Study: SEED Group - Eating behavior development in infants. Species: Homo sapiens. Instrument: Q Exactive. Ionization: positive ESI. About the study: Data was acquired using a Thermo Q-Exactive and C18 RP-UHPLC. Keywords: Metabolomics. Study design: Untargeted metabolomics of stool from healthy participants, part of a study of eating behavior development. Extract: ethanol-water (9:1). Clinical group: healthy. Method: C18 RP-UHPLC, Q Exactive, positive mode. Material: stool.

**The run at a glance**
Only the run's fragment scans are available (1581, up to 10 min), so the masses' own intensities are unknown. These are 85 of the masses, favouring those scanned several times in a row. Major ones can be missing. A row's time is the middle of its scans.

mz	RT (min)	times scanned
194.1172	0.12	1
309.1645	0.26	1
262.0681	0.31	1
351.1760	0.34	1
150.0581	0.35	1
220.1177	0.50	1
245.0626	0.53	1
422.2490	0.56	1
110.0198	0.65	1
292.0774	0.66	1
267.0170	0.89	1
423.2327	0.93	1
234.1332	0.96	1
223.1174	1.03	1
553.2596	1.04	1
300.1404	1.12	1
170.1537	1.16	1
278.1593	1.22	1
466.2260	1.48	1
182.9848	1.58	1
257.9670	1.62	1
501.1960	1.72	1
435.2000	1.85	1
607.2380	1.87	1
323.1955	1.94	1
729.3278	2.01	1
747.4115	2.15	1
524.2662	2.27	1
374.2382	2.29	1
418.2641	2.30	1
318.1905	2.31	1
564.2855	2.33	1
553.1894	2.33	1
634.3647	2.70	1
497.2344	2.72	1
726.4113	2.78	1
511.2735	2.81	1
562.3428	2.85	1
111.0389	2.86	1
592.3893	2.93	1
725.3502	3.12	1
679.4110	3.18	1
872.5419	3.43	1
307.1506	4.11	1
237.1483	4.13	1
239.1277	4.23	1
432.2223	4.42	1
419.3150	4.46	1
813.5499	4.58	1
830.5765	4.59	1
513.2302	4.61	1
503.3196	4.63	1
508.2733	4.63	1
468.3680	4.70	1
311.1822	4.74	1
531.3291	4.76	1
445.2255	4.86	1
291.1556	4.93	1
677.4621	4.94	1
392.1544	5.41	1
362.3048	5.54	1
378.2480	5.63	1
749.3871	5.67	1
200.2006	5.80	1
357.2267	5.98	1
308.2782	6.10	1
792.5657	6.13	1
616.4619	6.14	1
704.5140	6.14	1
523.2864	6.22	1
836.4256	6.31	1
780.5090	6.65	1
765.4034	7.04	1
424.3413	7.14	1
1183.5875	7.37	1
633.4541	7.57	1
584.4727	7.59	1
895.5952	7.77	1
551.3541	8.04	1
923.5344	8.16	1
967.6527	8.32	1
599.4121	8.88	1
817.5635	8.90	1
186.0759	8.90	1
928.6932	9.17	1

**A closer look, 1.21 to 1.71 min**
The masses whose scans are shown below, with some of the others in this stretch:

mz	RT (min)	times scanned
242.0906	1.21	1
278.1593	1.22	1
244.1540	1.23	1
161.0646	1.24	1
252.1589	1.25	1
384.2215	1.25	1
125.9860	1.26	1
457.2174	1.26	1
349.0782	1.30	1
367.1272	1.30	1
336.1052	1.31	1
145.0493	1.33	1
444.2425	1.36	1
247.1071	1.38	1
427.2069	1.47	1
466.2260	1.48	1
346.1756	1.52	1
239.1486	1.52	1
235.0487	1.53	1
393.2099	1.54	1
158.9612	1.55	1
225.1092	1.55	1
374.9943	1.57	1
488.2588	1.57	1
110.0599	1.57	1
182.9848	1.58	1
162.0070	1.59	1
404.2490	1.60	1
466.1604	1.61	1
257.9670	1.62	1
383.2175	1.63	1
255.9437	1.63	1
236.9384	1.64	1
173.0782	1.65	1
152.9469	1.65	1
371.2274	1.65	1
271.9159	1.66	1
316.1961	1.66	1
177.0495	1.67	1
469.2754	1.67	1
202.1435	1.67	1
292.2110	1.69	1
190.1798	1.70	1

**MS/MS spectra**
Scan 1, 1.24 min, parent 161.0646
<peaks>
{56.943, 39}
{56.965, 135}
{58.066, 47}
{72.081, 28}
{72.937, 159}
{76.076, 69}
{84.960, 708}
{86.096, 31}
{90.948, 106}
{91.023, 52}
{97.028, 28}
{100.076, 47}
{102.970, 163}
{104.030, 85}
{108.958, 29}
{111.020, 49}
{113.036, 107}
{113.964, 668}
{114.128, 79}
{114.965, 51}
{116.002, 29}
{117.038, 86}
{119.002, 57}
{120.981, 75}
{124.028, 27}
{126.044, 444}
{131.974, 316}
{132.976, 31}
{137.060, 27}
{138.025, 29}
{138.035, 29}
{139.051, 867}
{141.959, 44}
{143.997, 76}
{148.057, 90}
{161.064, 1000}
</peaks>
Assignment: No formula scored well. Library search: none.

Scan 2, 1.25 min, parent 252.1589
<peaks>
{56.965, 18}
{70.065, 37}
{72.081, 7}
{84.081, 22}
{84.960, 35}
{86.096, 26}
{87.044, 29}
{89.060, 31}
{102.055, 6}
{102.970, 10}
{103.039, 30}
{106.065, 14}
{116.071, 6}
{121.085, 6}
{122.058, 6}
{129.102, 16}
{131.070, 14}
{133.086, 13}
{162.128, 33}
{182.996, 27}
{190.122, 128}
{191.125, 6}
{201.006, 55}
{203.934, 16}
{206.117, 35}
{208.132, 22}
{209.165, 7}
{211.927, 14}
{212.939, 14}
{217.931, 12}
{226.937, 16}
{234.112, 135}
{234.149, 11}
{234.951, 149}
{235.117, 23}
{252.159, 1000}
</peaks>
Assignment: Tentative composition C14H22NO3+. A better scan would help confirm this.

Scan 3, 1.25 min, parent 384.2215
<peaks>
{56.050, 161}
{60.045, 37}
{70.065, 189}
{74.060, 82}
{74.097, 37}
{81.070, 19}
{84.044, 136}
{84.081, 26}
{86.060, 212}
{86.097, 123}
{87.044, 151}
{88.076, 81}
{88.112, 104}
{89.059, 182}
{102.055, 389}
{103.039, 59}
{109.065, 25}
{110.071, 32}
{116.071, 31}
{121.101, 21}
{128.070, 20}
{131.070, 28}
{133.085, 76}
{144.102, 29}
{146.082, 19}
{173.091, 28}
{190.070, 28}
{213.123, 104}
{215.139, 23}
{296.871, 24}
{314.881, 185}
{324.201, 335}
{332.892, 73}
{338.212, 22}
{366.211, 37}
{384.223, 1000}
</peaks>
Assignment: Neutral losses: C2H4O2 to 324.201. Formula candidates: C16H34NO9+, score 0.90; C15H31N5NaO5+, score 0.09. Assuming C16H34NO9+: fragment formulas: 366.211 C16H32NO8+, 324.201 C14H30NO7+, 190.070 C7H12NO5+, 146.082 C6H12NO3+, 144.102 C7H14NO2+, 131.070 C6H11O3+, 128.070 C6H10NO2+, 121.101 C9H13+, 116.071 C5H10NO2+, 109.065 C7H9O+, 103.039 C4H7O3+, 102.055 C4H8NO2+, 89.059 C4H9O2+, 88.112 C5H14N+, 88.076 C4H10NO+, 87.044 C4H7O2+, 86.097 C5H12N+, 86.060 C4H8NO+, 84.081 C5H10N+, 84.044 C4H6NO+, 81.070 C6H9+, 74.097 C4H12N+, 74.060 C3H8NO+, 70.065 C4H8N+, 60.045 C2H6NO+, 56.050 C3H6N+. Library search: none.

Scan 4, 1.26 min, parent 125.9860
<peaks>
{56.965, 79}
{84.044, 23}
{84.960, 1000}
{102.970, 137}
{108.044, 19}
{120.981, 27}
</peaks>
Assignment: Likely calcium adduct ion: CaC3H4NO2+.

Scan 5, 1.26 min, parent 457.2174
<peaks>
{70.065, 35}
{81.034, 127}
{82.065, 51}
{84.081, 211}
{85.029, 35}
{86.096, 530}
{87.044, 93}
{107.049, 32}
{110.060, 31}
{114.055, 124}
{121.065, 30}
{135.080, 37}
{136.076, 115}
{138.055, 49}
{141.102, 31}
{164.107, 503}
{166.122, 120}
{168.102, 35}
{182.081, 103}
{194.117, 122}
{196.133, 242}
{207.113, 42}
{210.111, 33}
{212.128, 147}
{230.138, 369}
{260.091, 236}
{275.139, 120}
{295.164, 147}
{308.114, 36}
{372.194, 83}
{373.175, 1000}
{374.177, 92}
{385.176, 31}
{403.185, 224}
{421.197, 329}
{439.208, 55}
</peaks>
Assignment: C21H33N2O9+; most likely C21H32N2O9 as [M+H]+. No structure assigned.
Assigned peaks: 81.034 C5H5O+; 82.065 C5H8N+; 84.081 C5H10N+; 86.096 C5H12N+; 87.044 C4H7O2+; 114.055 C5H8NO2+; 136.076 C8H10NO+; 138.055 C7H8NO2+; 164.107 C10H14NO+; 166.122 C10H16NO+; 182.081 C9H12NO3+; 194.117 C11H16NO2+; 196.133 C11H18NO2+; 207.113 C11H15N2O2+; 212.128 C11H18NO3+; 230.138 C11H20NO4+; 275.139 C15H19N2O3+ (loss of C6H14O6); 295.164 C15H23N2O4+ (loss of C6H10O5); 373.175 C20H25N2O5+; 403.185 C21H27N2O6+ (loss of 3 H2O); 421.197 C21H29N2O7+ (loss of 2 H2O); 439.208 C21H31N2O8+ (loss of H2O)

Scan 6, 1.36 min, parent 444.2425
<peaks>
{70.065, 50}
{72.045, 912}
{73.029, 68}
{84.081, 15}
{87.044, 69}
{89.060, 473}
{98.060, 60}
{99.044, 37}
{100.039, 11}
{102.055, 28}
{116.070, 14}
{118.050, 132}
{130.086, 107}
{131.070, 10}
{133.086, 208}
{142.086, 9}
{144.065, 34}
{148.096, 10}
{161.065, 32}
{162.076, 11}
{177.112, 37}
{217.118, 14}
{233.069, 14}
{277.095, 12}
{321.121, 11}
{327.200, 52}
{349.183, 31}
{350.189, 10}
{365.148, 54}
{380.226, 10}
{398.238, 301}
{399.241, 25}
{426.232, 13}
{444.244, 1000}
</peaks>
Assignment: Tentative composition C18H38NO11+.
Assigned peaks: 70.065 C4H8N+; 72.045 C3H6NO+; 73.029 C3H5O2+; 87.044 C4H7O2+; 89.060 C4H9O2+; 98.060 C5H8NO+; 99.044 C5H7O2+; 118.050 C4H8NO3+; 130.086 C6H12NO2+; 177.112 C8H17O4+; 327.200 C14H31O8+ (loss of C4H7NO3); 398.238 C17H36NO9+ (loss of CH2O2); 444.244 C18H38NO11+ (precursor)

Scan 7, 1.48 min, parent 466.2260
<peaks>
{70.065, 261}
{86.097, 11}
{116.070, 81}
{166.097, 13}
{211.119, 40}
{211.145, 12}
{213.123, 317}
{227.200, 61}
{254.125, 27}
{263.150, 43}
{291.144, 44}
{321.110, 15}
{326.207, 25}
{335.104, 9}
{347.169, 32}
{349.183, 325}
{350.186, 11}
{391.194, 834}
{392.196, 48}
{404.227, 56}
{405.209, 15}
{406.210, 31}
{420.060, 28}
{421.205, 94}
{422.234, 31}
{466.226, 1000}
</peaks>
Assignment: Neutral losses: CH3NO to 421.205, C2H5NO2 to 391.194. Low-mass fragments fit 116.070 C5H10NO2+, 70.065 C4H8N+. No formula scored well. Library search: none.

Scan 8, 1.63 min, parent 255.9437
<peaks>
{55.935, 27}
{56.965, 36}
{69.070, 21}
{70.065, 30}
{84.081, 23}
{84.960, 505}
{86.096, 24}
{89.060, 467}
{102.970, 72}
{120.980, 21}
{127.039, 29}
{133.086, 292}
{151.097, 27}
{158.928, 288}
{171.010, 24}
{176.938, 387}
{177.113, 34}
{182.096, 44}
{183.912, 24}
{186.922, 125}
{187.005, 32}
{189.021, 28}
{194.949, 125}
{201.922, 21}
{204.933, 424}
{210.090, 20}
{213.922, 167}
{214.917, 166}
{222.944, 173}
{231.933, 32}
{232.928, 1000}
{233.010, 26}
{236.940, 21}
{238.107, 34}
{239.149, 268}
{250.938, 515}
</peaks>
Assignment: Reads as inorganic or metal-containing ion.

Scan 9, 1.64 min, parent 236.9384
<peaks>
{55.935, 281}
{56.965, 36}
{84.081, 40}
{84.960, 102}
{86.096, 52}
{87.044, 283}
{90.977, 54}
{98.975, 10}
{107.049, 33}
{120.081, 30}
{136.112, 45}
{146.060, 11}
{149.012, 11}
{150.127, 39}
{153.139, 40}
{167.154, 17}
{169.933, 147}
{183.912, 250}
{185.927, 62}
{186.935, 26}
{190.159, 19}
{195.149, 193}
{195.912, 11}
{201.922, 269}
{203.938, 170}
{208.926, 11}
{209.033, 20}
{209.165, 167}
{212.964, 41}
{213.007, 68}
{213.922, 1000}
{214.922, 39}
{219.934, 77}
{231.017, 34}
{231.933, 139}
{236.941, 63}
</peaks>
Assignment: Reads as inorganic or metal-containing ion.

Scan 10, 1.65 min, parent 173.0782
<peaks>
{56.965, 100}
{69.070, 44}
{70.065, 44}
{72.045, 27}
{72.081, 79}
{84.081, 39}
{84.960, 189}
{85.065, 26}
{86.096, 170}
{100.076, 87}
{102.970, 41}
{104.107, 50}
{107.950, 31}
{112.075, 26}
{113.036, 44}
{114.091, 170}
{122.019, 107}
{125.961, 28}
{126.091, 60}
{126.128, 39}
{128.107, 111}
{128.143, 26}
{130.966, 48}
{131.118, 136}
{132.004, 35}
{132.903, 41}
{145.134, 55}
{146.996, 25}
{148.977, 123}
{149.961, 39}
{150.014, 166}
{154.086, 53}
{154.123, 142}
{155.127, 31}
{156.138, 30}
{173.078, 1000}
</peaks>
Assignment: Low-mass fragments fit 100.076 C5H10NO+, 70.065 C4H8N+. No formula scored well. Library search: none.

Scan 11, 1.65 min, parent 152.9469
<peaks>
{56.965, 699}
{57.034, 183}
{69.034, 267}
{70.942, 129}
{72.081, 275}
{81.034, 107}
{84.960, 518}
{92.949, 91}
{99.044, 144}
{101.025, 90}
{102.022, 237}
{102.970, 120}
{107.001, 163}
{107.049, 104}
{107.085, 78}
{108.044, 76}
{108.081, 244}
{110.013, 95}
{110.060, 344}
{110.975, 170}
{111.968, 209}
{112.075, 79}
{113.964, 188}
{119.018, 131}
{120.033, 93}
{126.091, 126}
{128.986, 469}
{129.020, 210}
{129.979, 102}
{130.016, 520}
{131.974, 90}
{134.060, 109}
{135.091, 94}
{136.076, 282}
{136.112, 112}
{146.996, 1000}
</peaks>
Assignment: No formula scored well. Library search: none.

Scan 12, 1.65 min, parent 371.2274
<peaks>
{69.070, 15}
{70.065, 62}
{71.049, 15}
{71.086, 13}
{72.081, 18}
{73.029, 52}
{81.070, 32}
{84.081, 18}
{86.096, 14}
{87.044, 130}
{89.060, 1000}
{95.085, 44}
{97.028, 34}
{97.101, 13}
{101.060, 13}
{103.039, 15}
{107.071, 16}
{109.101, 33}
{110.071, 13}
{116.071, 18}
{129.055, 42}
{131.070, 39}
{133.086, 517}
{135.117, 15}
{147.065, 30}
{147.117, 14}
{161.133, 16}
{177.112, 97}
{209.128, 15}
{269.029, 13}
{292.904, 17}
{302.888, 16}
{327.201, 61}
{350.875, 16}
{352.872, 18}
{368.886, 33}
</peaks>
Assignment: Likely Octaethylene glycol, OCCOCCOCCOCCOCCOCCOCCOCCO (C16H34O9, [M+H]+).
Ranked candidates for C16H34O9 [M+H]+: Octaethylene glycol, OCCOCCOCCOCCOCCOCCOCCOCCO (0.89); something else (0.11)
Assigned peaks: 73.029 C3H5O2+; 87.044 C4H7O2+; 89.060 C4H9O2+ (*CCOCCO); 95.085 C7H11+; 129.055 C6H9O3+; 177.112 C8H17O4+ (*CCOCCOCCOCCO); 327.201 C14H31O8+ (loss of C2H4O)

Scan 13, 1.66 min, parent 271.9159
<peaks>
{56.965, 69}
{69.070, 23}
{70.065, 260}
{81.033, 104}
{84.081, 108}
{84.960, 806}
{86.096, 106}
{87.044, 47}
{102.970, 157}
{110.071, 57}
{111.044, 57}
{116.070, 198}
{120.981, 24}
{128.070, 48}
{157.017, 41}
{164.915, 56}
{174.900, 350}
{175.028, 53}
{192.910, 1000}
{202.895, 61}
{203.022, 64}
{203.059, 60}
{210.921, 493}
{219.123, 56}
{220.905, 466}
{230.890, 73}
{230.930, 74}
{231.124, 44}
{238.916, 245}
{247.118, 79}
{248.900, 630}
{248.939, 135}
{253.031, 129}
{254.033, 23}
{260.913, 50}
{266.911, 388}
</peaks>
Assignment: Reads as inorganic or metal-containing ion.

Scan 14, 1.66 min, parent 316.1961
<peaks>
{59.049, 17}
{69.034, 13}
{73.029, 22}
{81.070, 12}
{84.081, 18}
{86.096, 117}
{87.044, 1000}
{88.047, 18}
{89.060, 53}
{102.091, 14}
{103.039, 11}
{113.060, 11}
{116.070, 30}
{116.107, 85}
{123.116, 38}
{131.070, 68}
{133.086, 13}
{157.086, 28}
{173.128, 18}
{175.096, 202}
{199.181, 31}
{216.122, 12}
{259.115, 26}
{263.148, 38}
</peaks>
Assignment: Low-mass fragments fit 116.107 C6H14NO+, 89.060 C4H9O2+, 87.044 C4H7O2+, 86.096 C5H12N+. No formula scored well. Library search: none.

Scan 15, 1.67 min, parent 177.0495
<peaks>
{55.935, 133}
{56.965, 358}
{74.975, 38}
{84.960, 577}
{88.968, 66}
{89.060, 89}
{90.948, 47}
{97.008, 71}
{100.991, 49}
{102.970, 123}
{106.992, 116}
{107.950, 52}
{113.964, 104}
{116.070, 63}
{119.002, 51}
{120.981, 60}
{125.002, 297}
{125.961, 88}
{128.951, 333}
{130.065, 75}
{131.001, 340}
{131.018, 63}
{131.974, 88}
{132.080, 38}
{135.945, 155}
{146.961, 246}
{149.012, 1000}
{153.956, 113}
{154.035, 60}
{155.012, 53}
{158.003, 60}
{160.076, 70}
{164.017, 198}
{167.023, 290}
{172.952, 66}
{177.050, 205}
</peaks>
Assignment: Low-mass fragments fit 130.065 C9H8N+. No formula scored well. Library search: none.

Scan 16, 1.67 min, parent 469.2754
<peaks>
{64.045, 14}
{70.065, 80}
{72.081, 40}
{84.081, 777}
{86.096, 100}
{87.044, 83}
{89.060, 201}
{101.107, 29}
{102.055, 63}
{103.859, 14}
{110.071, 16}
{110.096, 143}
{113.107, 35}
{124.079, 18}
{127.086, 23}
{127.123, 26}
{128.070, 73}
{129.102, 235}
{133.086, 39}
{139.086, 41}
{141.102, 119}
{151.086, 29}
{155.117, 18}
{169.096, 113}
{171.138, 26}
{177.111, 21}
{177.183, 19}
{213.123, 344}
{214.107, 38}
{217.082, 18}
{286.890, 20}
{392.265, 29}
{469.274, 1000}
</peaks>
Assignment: Tentative composition C21H37N6O6+. Another ion of the same compound would help confirm this.
Assigned peaks: 70.065 C4H8N+; 72.081 C4H10N+; 84.081 C5H10N+; 86.096 C5H12N+; 87.044 C4H7O2+; 102.055 C4H8NO2+; 110.096 C7H12N+; 113.107 C6H13N2+; 128.070 C6H10NO2+; 129.102 C6H13N2O+; 139.086 C7H11N2O+; 141.102 C7H13N2O+; 169.096 C8H13N2O2+; 213.123 C10H17N2O3+; 214.107 C10H16NO4+; 469.274 C21H37N6O6+ (precursor)

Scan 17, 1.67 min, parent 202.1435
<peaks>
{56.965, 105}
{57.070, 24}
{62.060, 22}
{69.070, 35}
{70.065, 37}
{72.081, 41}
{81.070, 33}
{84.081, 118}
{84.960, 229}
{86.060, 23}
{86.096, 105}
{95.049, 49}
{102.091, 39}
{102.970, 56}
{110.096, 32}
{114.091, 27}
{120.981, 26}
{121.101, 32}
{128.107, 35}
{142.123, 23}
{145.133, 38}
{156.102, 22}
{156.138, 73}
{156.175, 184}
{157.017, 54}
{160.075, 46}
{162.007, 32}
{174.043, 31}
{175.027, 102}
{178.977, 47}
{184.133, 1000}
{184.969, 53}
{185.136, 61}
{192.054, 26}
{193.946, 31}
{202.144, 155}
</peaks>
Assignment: Tentative composition C10H20NO3+.
Assigned peaks: 72.081 C4H10N+ (loss of C6H10O3); 84.081 C5H10N+ (loss of C5H10O3); 86.096 C5H12N+ (loss of C5H8O3); 95.049 C6H7O+; 156.138 C9H18NO+ (loss of CH2O2); 184.133 C10H18NO2+ (loss of H2O); 202.144 C10H20NO3+ (precursor)

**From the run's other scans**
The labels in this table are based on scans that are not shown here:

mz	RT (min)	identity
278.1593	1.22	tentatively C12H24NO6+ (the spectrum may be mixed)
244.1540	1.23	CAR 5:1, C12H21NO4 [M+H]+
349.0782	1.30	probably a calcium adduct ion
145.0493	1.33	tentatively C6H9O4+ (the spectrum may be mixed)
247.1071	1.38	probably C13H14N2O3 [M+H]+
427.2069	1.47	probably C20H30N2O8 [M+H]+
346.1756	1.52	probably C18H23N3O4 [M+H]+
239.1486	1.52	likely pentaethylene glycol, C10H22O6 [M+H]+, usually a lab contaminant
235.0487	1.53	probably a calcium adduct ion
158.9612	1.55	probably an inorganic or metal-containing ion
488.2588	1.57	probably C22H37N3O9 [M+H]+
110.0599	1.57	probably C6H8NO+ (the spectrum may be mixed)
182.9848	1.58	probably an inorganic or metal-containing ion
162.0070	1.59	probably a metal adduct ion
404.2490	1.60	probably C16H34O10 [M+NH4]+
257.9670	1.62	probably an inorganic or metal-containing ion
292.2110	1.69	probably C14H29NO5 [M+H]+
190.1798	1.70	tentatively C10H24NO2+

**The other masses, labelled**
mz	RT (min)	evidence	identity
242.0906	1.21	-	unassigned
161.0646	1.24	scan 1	unassigned
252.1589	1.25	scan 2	tentatively C14H22NO3+
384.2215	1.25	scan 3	unassigned
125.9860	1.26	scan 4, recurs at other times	probably a calcium adduct ion (perhaps background, or a peak's tail)
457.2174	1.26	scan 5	probably C21H32N2O9 [M+H]+
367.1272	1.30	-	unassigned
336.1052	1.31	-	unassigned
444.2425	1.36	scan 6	tentatively C18H38NO11+
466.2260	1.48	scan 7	unassigned
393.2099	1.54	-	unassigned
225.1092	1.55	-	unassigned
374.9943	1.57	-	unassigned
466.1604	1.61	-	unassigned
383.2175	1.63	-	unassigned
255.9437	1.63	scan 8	probably an inorganic or metal-containing ion
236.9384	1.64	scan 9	probably an inorganic or metal-containing ion
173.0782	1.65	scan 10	unassigned
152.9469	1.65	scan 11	unassigned
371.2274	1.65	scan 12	likely Octaethylene glycol, C16H34O9 [M+H]+, usually a lab contaminant
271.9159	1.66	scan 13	probably an inorganic or metal-containing ion
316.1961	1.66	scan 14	unassigned
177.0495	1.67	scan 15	unassigned
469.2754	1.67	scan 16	tentatively C21H37N6O6+
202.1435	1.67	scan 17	tentatively C10H20NO3+